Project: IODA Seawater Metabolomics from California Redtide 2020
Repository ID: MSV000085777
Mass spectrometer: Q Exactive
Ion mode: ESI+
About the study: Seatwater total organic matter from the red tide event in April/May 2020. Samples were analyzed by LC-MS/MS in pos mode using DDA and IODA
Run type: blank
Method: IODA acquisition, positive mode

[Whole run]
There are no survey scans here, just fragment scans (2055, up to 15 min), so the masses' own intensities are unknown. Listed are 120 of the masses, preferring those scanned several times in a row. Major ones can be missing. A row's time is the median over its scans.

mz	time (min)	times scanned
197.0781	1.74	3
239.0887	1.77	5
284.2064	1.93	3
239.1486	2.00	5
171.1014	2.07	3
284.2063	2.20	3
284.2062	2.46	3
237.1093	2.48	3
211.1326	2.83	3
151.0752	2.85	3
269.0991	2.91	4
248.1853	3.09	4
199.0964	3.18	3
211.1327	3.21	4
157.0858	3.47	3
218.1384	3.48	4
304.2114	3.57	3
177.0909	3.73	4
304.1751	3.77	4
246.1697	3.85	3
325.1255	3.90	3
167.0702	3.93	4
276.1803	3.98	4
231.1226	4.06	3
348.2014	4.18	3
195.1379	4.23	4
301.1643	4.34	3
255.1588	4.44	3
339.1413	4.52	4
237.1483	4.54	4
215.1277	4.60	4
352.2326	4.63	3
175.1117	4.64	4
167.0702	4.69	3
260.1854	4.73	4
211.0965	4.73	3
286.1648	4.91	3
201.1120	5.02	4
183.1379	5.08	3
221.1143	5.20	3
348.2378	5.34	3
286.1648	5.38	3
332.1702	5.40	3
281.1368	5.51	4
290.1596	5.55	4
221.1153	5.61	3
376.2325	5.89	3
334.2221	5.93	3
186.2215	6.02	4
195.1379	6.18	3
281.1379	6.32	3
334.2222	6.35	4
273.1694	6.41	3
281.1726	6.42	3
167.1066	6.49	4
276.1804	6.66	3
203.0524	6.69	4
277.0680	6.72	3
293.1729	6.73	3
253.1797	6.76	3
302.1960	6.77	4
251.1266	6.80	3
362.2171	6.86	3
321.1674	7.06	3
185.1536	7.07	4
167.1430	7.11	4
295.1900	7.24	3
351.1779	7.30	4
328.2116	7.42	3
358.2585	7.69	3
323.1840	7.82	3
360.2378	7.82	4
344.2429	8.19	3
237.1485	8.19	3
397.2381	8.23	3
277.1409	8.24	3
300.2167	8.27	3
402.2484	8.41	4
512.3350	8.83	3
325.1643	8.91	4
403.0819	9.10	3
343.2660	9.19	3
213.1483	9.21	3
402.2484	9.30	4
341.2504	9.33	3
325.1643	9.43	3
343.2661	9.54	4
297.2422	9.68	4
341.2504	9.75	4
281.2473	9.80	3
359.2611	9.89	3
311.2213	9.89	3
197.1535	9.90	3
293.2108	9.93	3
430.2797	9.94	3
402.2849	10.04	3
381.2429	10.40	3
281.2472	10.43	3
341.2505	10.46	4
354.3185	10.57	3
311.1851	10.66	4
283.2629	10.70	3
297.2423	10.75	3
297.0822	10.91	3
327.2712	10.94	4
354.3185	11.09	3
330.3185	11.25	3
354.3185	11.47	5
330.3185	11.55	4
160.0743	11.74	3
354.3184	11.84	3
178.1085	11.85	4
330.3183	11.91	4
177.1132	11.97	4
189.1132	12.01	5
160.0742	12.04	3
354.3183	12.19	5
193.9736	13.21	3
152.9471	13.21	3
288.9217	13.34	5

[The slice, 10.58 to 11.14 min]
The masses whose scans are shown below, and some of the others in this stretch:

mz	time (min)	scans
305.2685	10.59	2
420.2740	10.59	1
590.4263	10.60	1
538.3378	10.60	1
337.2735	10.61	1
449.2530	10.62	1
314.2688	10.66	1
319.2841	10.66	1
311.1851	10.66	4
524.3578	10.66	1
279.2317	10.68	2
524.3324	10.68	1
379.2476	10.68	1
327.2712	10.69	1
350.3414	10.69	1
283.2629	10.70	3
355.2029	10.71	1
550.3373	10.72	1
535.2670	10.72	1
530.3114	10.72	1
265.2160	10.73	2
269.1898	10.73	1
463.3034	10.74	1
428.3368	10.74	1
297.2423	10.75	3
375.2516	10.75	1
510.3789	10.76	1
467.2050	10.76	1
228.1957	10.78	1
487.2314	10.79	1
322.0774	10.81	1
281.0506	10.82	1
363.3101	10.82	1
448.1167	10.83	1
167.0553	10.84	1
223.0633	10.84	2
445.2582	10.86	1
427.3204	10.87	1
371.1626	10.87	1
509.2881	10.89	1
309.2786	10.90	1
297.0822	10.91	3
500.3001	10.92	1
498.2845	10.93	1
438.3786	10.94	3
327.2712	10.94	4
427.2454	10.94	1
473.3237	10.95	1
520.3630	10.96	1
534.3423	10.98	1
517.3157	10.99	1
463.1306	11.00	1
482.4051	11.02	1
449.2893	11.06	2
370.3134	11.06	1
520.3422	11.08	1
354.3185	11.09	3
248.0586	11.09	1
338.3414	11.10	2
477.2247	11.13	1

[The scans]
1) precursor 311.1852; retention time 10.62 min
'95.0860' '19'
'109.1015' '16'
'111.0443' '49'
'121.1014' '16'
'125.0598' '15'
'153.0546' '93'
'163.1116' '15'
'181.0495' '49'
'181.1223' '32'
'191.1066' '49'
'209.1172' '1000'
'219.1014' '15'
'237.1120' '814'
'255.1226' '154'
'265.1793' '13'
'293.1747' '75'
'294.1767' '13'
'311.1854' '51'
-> Likely formula C17H26O5 ([M+H]+, ion C17H27O5+).
Annotated peaks:
- 111.0443 C6H7O2+
- 153.0546 C8H9O3+
- 181.0495 C9H9O4+
- 191.1066 C12H15O2+
- 209.1172 C12H17O3+
- 237.1120 C13H17O4+ loss of C4H10O
- 255.1226 C13H19O5+ loss of C4H8
- 293.1747 C17H25O4+ loss of H2O
- 311.1854 C17H27O5+ (precursor)

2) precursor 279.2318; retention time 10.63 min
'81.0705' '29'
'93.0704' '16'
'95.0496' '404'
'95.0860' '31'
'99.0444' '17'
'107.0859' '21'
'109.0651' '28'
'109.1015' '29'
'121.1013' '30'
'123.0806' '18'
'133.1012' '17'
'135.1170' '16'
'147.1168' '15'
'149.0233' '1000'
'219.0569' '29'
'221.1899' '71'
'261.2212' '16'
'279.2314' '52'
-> Composition C18H31O2+; not identified further. Some main peaks are unassigned, so the spectrum may be mixed.

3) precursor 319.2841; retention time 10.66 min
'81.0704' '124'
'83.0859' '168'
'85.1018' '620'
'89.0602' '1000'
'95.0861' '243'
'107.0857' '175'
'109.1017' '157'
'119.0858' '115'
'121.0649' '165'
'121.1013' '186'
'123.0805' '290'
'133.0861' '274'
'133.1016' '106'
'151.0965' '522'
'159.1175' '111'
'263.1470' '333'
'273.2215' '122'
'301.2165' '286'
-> Likely formula C18H38O4 ([M+H]+, ion C18H39O4+).
Annotated peaks:
- 81.0704 C6H9+
- 83.0859 C6H11+
- 85.1018 C6H13+
- 95.0861 C7H11+
- 107.0857 C8H11+
- 109.1017 C8H13+
- 119.0858 C9H11+
- 151.0965 C6H15O4+

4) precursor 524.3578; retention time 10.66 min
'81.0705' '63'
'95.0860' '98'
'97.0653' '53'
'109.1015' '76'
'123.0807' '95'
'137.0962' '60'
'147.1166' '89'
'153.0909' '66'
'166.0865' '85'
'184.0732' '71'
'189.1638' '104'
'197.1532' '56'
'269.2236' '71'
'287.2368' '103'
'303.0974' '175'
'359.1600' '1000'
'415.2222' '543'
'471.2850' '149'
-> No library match. No formula scored well. Low-mass fragments fit 147.1166 C11H15+, 109.1015 C8H13+, 97.0653 C6H9O+, 95.0860 C7H11+, 81.0705 C6H9+.

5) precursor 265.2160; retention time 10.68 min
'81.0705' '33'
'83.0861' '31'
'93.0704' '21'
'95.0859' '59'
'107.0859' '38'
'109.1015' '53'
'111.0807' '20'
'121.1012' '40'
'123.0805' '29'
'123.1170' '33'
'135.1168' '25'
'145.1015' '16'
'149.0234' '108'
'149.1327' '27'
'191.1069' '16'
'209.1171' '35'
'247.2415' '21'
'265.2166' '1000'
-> Composition C17H29O2+; not identified further.
Annotated peaks:
- 81.0705 C6H9+
- 83.0861 C6H11+
- 93.0704 C7H9+
- 95.0859 C7H11+
- 107.0859 C8H11+
- 109.1015 C8H13+
- 111.0807 C7H11O+
- 123.1170 C9H15+
- 135.1168 C10H15+
- 145.1015 C11H13+
- 149.1327 C11H17+
- 265.2166 C17H29O2+ (precursor)

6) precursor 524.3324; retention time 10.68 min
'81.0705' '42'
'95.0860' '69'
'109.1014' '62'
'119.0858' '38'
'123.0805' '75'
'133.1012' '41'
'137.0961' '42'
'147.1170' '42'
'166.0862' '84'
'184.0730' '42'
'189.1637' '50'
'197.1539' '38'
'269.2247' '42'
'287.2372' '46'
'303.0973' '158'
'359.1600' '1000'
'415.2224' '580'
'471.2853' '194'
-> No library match. Formula candidates: C27H46N3O7+ 0.09. Low-mass fragments fit 109.1014 C8H13+, 95.0860 C7H11+.

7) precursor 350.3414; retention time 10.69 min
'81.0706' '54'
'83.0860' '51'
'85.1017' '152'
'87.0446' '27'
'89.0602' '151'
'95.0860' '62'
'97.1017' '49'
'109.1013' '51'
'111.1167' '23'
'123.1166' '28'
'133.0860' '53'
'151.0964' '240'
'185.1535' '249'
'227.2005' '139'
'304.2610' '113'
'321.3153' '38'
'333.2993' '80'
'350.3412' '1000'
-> Tentative composition C23H44NO+. The call may need more than this one scan.

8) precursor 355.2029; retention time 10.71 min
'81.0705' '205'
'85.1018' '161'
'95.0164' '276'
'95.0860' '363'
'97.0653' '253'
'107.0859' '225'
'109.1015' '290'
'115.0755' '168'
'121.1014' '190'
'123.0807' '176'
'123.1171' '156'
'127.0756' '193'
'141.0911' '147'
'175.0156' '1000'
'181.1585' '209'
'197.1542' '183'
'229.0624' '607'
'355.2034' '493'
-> Likely formula C19H31O4P ([M+H]+, ion C19H32O4P+). This scan alone may not settle the call.
Annotated peaks:
- 81.0705 C6H9+
- 85.1018 C6H13+
- 95.0860 C7H11+
- 97.0653 C6H9O+
- 107.0859 C8H11+
- 109.1015 C8H13+
- 123.1171 C9H15+
- 175.0156 C6H8O4P+
- 181.1585 C12H21O+
- 229.0624 C10H14O4P+
- 355.2034 C19H32O4P+ (precursor)

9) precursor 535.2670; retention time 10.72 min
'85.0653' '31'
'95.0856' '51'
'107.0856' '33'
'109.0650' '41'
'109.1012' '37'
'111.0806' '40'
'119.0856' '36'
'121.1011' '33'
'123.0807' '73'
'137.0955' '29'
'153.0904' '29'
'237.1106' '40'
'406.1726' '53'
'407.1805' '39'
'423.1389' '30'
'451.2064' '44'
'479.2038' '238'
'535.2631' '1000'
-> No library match. No formula scored well. Low-mass fragments fit 119.0856 C9H11+, 111.0806 C7H11O+, 109.1012 C8H13+, 109.0650 C7H9O+, 107.0856 C8H11+, 95.0856 C7H11+, 85.0653 C5H9O+.

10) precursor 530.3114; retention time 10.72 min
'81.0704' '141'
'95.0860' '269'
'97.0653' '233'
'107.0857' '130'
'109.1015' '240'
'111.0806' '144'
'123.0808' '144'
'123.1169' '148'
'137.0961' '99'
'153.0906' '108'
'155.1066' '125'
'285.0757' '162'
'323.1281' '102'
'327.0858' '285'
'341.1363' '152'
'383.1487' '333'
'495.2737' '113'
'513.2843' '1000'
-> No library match. No formula scored well. Low-mass fragments fit 123.1169 C9H15+, 109.1015 C8H13+, 107.0857 C8H11+, 97.0653 C6H9O+, 95.0860 C7H11+, 81.0704 C6H9+.

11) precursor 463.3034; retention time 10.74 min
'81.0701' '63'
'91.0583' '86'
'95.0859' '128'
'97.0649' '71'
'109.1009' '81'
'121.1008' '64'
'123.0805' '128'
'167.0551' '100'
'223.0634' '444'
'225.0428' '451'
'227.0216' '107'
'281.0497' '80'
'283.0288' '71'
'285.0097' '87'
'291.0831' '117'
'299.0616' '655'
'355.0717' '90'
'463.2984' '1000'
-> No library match. No formula scored well. Low-mass fragments fit 109.1009 C8H13+, 97.0649 C6H9O+, 95.0859 C7H11+, 81.0701 C6H9+.

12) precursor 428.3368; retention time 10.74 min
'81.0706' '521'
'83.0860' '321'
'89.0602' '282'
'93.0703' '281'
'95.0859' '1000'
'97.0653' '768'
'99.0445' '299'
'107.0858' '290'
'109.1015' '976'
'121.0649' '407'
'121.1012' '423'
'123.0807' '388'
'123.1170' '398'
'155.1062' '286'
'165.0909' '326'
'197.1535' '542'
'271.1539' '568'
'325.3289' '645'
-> Tentative composition C24H46NO5+.
Annotated peaks:
- 81.0706 C6H9+
- 83.0860 C6H11+
- 93.0703 C7H9+
- 95.0859 C7H11+
- 97.0653 C6H9O+
- 99.0445 C5H7O2+
- 107.0858 C8H11+
- 109.1015 C8H13+
- 121.0649 C8H9O+
- 123.1170 C9H15+
- 165.0909 C10H13O2+
- 197.1535 C12H21O2+
- 271.1539 C14H23O5+

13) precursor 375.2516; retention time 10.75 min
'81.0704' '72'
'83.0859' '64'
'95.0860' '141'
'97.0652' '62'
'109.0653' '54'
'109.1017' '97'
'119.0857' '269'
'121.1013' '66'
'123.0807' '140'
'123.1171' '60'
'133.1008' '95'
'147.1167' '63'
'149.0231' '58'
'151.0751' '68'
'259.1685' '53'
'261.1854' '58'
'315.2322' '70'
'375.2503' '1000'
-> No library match. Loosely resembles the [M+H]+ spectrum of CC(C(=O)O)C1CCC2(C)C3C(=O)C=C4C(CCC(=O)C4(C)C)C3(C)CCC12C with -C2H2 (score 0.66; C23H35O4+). Formula candidates: C23H35O4+ 0.87. Assuming C23H35O4+: fragment formulas: 315.2322 C21H31O2+, 261.1854 C17H25O2+, 151.0751 C9H11O2+, 149.0231 C8H5O3+, 147.1167 C11H15+, 123.1171 C9H15+, 119.0857 C9H11+, 109.1017 C8H13+, 109.0653 C7H9O+, 97.0652 C6H9O+, 95.0860 C7H11+, 83.0859 C6H11+, 81.0704 C6H9+. Neutral losses: C2H4O2 to 315.2322.

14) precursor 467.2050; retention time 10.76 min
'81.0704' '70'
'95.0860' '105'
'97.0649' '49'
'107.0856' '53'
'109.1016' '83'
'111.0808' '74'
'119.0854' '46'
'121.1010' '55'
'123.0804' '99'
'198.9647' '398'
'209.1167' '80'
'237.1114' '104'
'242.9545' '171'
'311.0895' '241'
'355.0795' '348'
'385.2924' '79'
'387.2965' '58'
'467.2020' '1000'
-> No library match. No formula scored well. Low-mass fragments fit 119.0854 C9H11+, 111.0808 C7H11O+, 109.1016 C8H13+, 107.0856 C8H11+, 97.0649 C6H9O+, 95.0860 C7H11+, 81.0704 C6H9+.

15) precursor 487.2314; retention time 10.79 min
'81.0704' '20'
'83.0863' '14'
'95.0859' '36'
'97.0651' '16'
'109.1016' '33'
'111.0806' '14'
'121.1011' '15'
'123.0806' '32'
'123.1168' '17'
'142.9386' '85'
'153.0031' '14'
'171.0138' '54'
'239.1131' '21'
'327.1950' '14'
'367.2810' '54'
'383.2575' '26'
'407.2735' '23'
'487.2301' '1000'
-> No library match. No formula scored well. Low-mass fragments fit 123.1168 C9H15+, 109.1016 C8H13+, 97.0651 C6H9O+, 95.0859 C7H11+, 83.0863 C6H11+, 81.0704 C6H9+.

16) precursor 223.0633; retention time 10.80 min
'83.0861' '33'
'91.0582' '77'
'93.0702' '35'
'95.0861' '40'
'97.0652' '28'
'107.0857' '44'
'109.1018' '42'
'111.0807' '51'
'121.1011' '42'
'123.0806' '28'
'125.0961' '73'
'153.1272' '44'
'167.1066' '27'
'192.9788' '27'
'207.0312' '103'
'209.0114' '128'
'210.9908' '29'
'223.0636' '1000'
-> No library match. No formula scored well. Low-mass fragments fit 111.0807 C7H11O+, 107.0857 C8H11+, 97.0652 C6H9O+, 95.0861 C7H11+, 93.0702 C7H9+, 83.0861 C6H11+.

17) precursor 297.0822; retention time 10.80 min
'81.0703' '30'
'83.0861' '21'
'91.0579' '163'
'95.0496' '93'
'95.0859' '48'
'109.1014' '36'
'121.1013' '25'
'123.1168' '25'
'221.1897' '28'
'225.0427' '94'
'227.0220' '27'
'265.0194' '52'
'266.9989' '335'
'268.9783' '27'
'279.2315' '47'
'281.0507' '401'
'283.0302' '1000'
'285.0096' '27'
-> Probably not a sample metabolite as such: iron adduct ion, FeC10H25O4S+.

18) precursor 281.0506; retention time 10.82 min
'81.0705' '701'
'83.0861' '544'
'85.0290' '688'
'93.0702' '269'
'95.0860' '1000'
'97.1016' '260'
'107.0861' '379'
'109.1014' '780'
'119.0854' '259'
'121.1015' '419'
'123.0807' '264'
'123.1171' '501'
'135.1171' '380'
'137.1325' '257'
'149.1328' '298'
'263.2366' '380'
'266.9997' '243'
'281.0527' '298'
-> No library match. No formula scored well. Low-mass fragments fit 85.0290 C4H5O2+.

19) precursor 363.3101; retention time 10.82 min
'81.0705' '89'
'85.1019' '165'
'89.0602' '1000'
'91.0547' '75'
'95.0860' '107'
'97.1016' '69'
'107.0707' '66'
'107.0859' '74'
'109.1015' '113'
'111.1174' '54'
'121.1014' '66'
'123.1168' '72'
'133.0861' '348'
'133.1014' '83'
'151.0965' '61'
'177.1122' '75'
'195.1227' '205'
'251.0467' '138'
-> Tentatively 3,6,9,12-Tetraoxatetracosan-1-ol, CCCCCCCCCCCCOCCOCCOCCOCCO or a related isomer (C20H42O5, [M+H]+). Likely class: Organooxygen compounds.
Possible structures for C20H42O5 [M+H]+ (probability):
- 29% 3,6,9,12-Tetraoxatetracosan-1-ol, CCCCCCCCCCCCOCCOCCOCCOCCO
- 3% 2-[2-[2-[2-(3-methylundecoxy)ethoxy]ethoxy]ethoxy]ethanol, CCCCCCCCC(C)CCOCCOCCOCCOCCO
- 68% other
Annotated peaks:
- 81.0705 C6H9+
- 85.1019 C6H13+
- 91.0547 C7H7+
- 95.0860 C7H11+
- 97.1016 C7H13+
- 107.0707 C4H11O3+
- 107.0859 C8H11+
- 109.1015 C8H13+
- 111.1174 C8H15+
- 123.1168 C9H15+
- 151.0965 C6H15O4+
- 195.1227 C8H19O5+

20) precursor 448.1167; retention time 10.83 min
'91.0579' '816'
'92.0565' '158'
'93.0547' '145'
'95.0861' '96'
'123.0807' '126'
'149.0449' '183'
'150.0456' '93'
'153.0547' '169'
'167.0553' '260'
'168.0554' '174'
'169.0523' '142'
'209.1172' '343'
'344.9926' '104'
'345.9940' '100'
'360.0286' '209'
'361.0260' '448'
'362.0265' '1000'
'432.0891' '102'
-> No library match. Formula candidates: C20H22N3O7S+ 0.42. Low-mass fragments fit 95.0861 C7H11+, 93.0547 C3H9O3+.

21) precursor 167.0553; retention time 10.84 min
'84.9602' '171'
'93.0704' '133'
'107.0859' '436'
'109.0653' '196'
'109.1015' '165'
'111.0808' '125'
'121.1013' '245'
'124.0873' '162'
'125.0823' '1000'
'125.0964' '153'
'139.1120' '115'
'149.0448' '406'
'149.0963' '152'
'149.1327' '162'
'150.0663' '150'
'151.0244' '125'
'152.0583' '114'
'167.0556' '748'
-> Tentative composition C5H11O6+. The call may need more than this one scan. Some main peaks are unassigned, so the spectrum may be mixed.

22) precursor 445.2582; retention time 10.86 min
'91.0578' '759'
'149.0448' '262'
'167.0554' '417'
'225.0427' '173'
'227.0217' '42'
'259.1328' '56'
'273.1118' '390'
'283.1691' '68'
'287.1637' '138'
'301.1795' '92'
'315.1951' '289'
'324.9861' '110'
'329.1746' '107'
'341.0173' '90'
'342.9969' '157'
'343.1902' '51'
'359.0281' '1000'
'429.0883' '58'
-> Reads as siloxane background ion.

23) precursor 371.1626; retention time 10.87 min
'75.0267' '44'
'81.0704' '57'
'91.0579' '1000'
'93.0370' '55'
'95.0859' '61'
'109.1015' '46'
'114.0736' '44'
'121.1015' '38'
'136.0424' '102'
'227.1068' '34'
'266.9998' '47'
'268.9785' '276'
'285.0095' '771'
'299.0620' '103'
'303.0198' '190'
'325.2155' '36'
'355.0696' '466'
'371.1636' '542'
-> Reads as siloxane background ion.

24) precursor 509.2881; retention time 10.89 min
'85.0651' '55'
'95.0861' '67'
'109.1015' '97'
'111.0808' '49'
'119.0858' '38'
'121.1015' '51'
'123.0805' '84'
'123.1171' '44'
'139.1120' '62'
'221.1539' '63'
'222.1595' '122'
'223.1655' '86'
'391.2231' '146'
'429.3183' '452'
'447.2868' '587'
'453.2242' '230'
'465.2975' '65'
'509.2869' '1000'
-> Tentative composition C29H42NaO6+.
Annotated peaks:
- 85.0651 C5H9O+
- 95.0861 C7H11+
- 109.1015 C8H13+
- 111.0808 C7H11O+
- 119.0858 C9H11+
- 123.1171 C9H15+
- 139.1120 C9H15O+
- 221.1539 C14H21O2+
- 447.2868 C28H40NaO3+ loss of CH2O3
- 465.2975 C28H42NaO4+ loss of CO2
- 509.2869 C29H42NaO6+ (precursor)

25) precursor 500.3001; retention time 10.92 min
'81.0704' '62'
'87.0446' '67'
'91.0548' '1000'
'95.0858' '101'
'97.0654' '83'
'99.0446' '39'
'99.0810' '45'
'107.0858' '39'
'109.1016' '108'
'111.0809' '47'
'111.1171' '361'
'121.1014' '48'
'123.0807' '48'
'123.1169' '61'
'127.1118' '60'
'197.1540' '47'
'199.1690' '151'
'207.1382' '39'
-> Likely formula C29H38O6 ([M+NH4]+, ion C29H42NO6+).
Annotated peaks:
- 81.0704 C6H9+
- 87.0446 C4H7O2+
- 91.0548 C7H7+
- 95.0858 C7H11+
- 97.0654 C6H9O+
- 99.0810 C6H11O+
- 109.1016 C8H13+
- 111.0809 C7H11O+
- 111.1171 C8H15+
- 123.1169 C9H15+
- 127.1118 C8H15O+
- 197.1540 C12H21O2+
- 199.1690 C12H23O2+

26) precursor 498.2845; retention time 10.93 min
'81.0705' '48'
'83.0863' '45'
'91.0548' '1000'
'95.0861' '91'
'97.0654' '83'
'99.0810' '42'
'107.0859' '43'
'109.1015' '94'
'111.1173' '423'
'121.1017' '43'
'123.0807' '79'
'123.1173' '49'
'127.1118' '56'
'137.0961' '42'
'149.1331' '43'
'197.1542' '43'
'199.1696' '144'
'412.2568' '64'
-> Likely formula C29H36O6 ([M+NH4]+, ion C29H40NO6+).
Annotated peaks:
- 81.0705 C6H9+
- 83.0863 C6H11+
- 91.0548 C7H7+
- 95.0861 C7H11+
- 97.0654 C6H9O+
- 99.0810 C6H11O+
- 107.0859 C8H11+
- 109.1015 C8H13+
- 111.1173 C8H15+
- 123.1173 C9H15+
- 127.1118 C8H15O+
- 149.1331 C11H17+
- 197.1542 C12H21O2+
- 199.1696 C12H23O2+

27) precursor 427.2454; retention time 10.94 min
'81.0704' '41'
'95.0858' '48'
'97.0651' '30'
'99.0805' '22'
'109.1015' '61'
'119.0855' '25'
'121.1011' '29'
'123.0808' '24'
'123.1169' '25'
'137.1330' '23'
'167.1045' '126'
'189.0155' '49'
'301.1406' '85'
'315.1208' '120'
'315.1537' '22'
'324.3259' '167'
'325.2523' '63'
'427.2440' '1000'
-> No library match. No formula scored well. Low-mass fragments fit 137.1330 C10H17+, 123.1169 C9H15+, 119.0855 C9H11+, 109.1015 C8H13+, 97.0651 C6H9O+, 95.0858 C7H11+, 81.0704 C6H9+.

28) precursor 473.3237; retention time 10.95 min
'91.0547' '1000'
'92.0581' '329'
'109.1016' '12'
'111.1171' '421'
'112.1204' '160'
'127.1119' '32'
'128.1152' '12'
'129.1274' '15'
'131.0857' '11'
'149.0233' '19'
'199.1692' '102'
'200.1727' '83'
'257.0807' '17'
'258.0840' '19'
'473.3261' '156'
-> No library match. No formula scored well. Low-mass fragments fit 111.1171 C8H15+, 91.0547 C7H7+.

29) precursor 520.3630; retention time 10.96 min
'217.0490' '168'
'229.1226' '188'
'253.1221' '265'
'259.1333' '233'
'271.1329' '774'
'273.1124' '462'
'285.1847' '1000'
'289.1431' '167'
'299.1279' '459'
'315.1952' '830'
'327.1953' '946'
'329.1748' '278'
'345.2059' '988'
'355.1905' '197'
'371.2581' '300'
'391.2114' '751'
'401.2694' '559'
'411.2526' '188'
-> Likely formula C30H46O6 ([M+NH4]+, ion C30H50NO6+).
Annotated peaks:
- 229.1226 C15H17O2+
- 253.1221 C17H17O2+
- 259.1333 C16H19O3+
- 271.1329 C17H19O3+
- 273.1124 C16H17O4+
- 285.1847 C19H25O2+
- 315.1952 C20H27O3+
- 345.2059 C21H29O4+
- 371.2581 C24H35O3+
- 391.2114 C22H31O6+
- 401.2694 C25H37O4+

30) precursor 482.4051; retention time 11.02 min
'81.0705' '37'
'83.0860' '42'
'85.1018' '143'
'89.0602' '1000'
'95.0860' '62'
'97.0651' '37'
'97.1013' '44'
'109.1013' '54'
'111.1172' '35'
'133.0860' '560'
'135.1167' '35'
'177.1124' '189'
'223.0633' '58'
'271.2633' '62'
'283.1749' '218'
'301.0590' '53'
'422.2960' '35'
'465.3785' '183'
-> Likely formula C25H52O7 ([M+NH4]+, ion C25H56NO7+).
Possible structures for C25H52O7 [M+NH4]+ (probability):
- 13% CCCCCCCCCCCCCOCCOCCOCCOCCOCCOCCO
- 7% CCCCCCCCCCCC(C)OCCOCCOCCOCCOCCOCCO (in silico)
- 80% other
Annotated peaks:
- 83.0860 C6H11+
- 85.1018 C6H13+
- 95.0860 C7H11+
- 97.1013 C7H13+
- 109.1013 C8H13+
- 283.1749 C12H27O7+
- 465.3785 C25H53O7+ loss of NH3

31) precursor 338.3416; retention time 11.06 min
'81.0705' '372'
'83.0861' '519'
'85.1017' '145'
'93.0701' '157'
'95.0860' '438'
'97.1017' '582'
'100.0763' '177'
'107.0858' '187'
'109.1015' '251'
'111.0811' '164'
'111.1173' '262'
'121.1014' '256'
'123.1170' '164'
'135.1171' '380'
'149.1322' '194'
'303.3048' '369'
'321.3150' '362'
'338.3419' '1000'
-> Likely formula C22H43NO ([M+H]+, ion C22H44NO+). Likely class: Fatty Acyls.
Annotated peaks:
- 81.0705 C6H9+
- 83.0861 C6H11+
- 85.1017 C6H13+
- 93.0701 C7H9+
- 95.0860 C7H11+
- 97.1017 C7H13+
- 100.0763 C5H10NO+
- 107.0858 C8H11+
- 109.1015 C8H13+
- 111.0811 C7H11O+
- 111.1173 C8H15+
- 123.1170 C9H15+
- 135.1171 C10H15+
- 149.1322 C11H17+
- 303.3048 C22H39+ loss of H2O + NH3
- 321.3150 C22H41O+ loss of NH3
- 338.3419 C22H44NO+ (precursor)

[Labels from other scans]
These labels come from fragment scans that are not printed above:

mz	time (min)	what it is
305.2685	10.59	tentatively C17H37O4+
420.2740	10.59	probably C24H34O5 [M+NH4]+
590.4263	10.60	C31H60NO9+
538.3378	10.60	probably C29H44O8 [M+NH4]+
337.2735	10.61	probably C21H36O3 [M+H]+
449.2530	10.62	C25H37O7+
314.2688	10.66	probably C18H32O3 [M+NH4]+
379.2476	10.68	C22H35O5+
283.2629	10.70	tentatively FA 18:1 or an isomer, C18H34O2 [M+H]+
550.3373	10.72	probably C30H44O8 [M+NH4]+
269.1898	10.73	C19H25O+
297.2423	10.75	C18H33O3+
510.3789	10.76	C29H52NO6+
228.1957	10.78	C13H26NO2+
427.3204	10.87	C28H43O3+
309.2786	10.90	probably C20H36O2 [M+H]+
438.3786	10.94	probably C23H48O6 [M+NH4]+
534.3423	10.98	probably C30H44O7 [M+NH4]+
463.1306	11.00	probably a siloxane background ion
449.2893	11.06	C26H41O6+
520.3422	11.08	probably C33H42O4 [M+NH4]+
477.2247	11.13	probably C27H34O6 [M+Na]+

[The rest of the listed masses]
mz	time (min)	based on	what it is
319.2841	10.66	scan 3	probably C18H38O4 [M+H]+
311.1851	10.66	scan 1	probably C17H26O5 [M+H]+
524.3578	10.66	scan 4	unlabelled
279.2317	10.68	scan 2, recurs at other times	probably C18H31O2+ (the spectrum may be mixed) (perhaps background, or a peak's tail)
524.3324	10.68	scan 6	unlabelled
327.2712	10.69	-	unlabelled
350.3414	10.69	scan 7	tentatively C23H44NO+
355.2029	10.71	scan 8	probably C19H31O4P [M+H]+
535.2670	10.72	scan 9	unlabelled
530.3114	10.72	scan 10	unlabelled
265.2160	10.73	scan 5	C17H29O2+
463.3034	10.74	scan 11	unlabelled
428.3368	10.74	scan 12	tentatively C24H46NO5+
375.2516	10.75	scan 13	unlabelled
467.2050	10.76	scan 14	unlabelled
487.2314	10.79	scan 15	unlabelled
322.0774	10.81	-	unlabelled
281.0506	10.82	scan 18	unlabelled
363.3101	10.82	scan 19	tentatively 3,6,9,12-Tetraoxatetracosan-1-ol or an isomer, C20H42O5 [M+H]+, usually a lab contaminant
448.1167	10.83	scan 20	unlabelled
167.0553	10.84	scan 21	tentatively C5H11O6+ (the spectrum may be mixed)
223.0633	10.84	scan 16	unlabelled
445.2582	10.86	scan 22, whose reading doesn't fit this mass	unlabelled
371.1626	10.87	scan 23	probably a siloxane background ion
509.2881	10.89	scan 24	tentatively C29H42NaO6+
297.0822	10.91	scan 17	probably an iron adduct ion
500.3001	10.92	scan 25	probably C29H38O6 [M+NH4]+
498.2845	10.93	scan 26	probably C29H36O6 [M+NH4]+
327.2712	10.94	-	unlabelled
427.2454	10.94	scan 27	unlabelled
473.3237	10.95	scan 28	unlabelled
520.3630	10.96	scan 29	probably C30H46O6 [M+NH4]+
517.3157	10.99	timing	probably [M+H]+ of the molecule that gives 534.3423 (C30H44O7)
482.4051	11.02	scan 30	probably C25H52O7 [M+NH4]+
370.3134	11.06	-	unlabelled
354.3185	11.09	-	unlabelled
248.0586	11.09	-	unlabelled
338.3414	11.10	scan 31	probably C22H43NO [M+H]+

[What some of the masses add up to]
- At 10.98 min, 2 masses probably come from one molecule, C30H44O7: 534.3423 [M+NH4]+ and 517.3157 [M+H]+.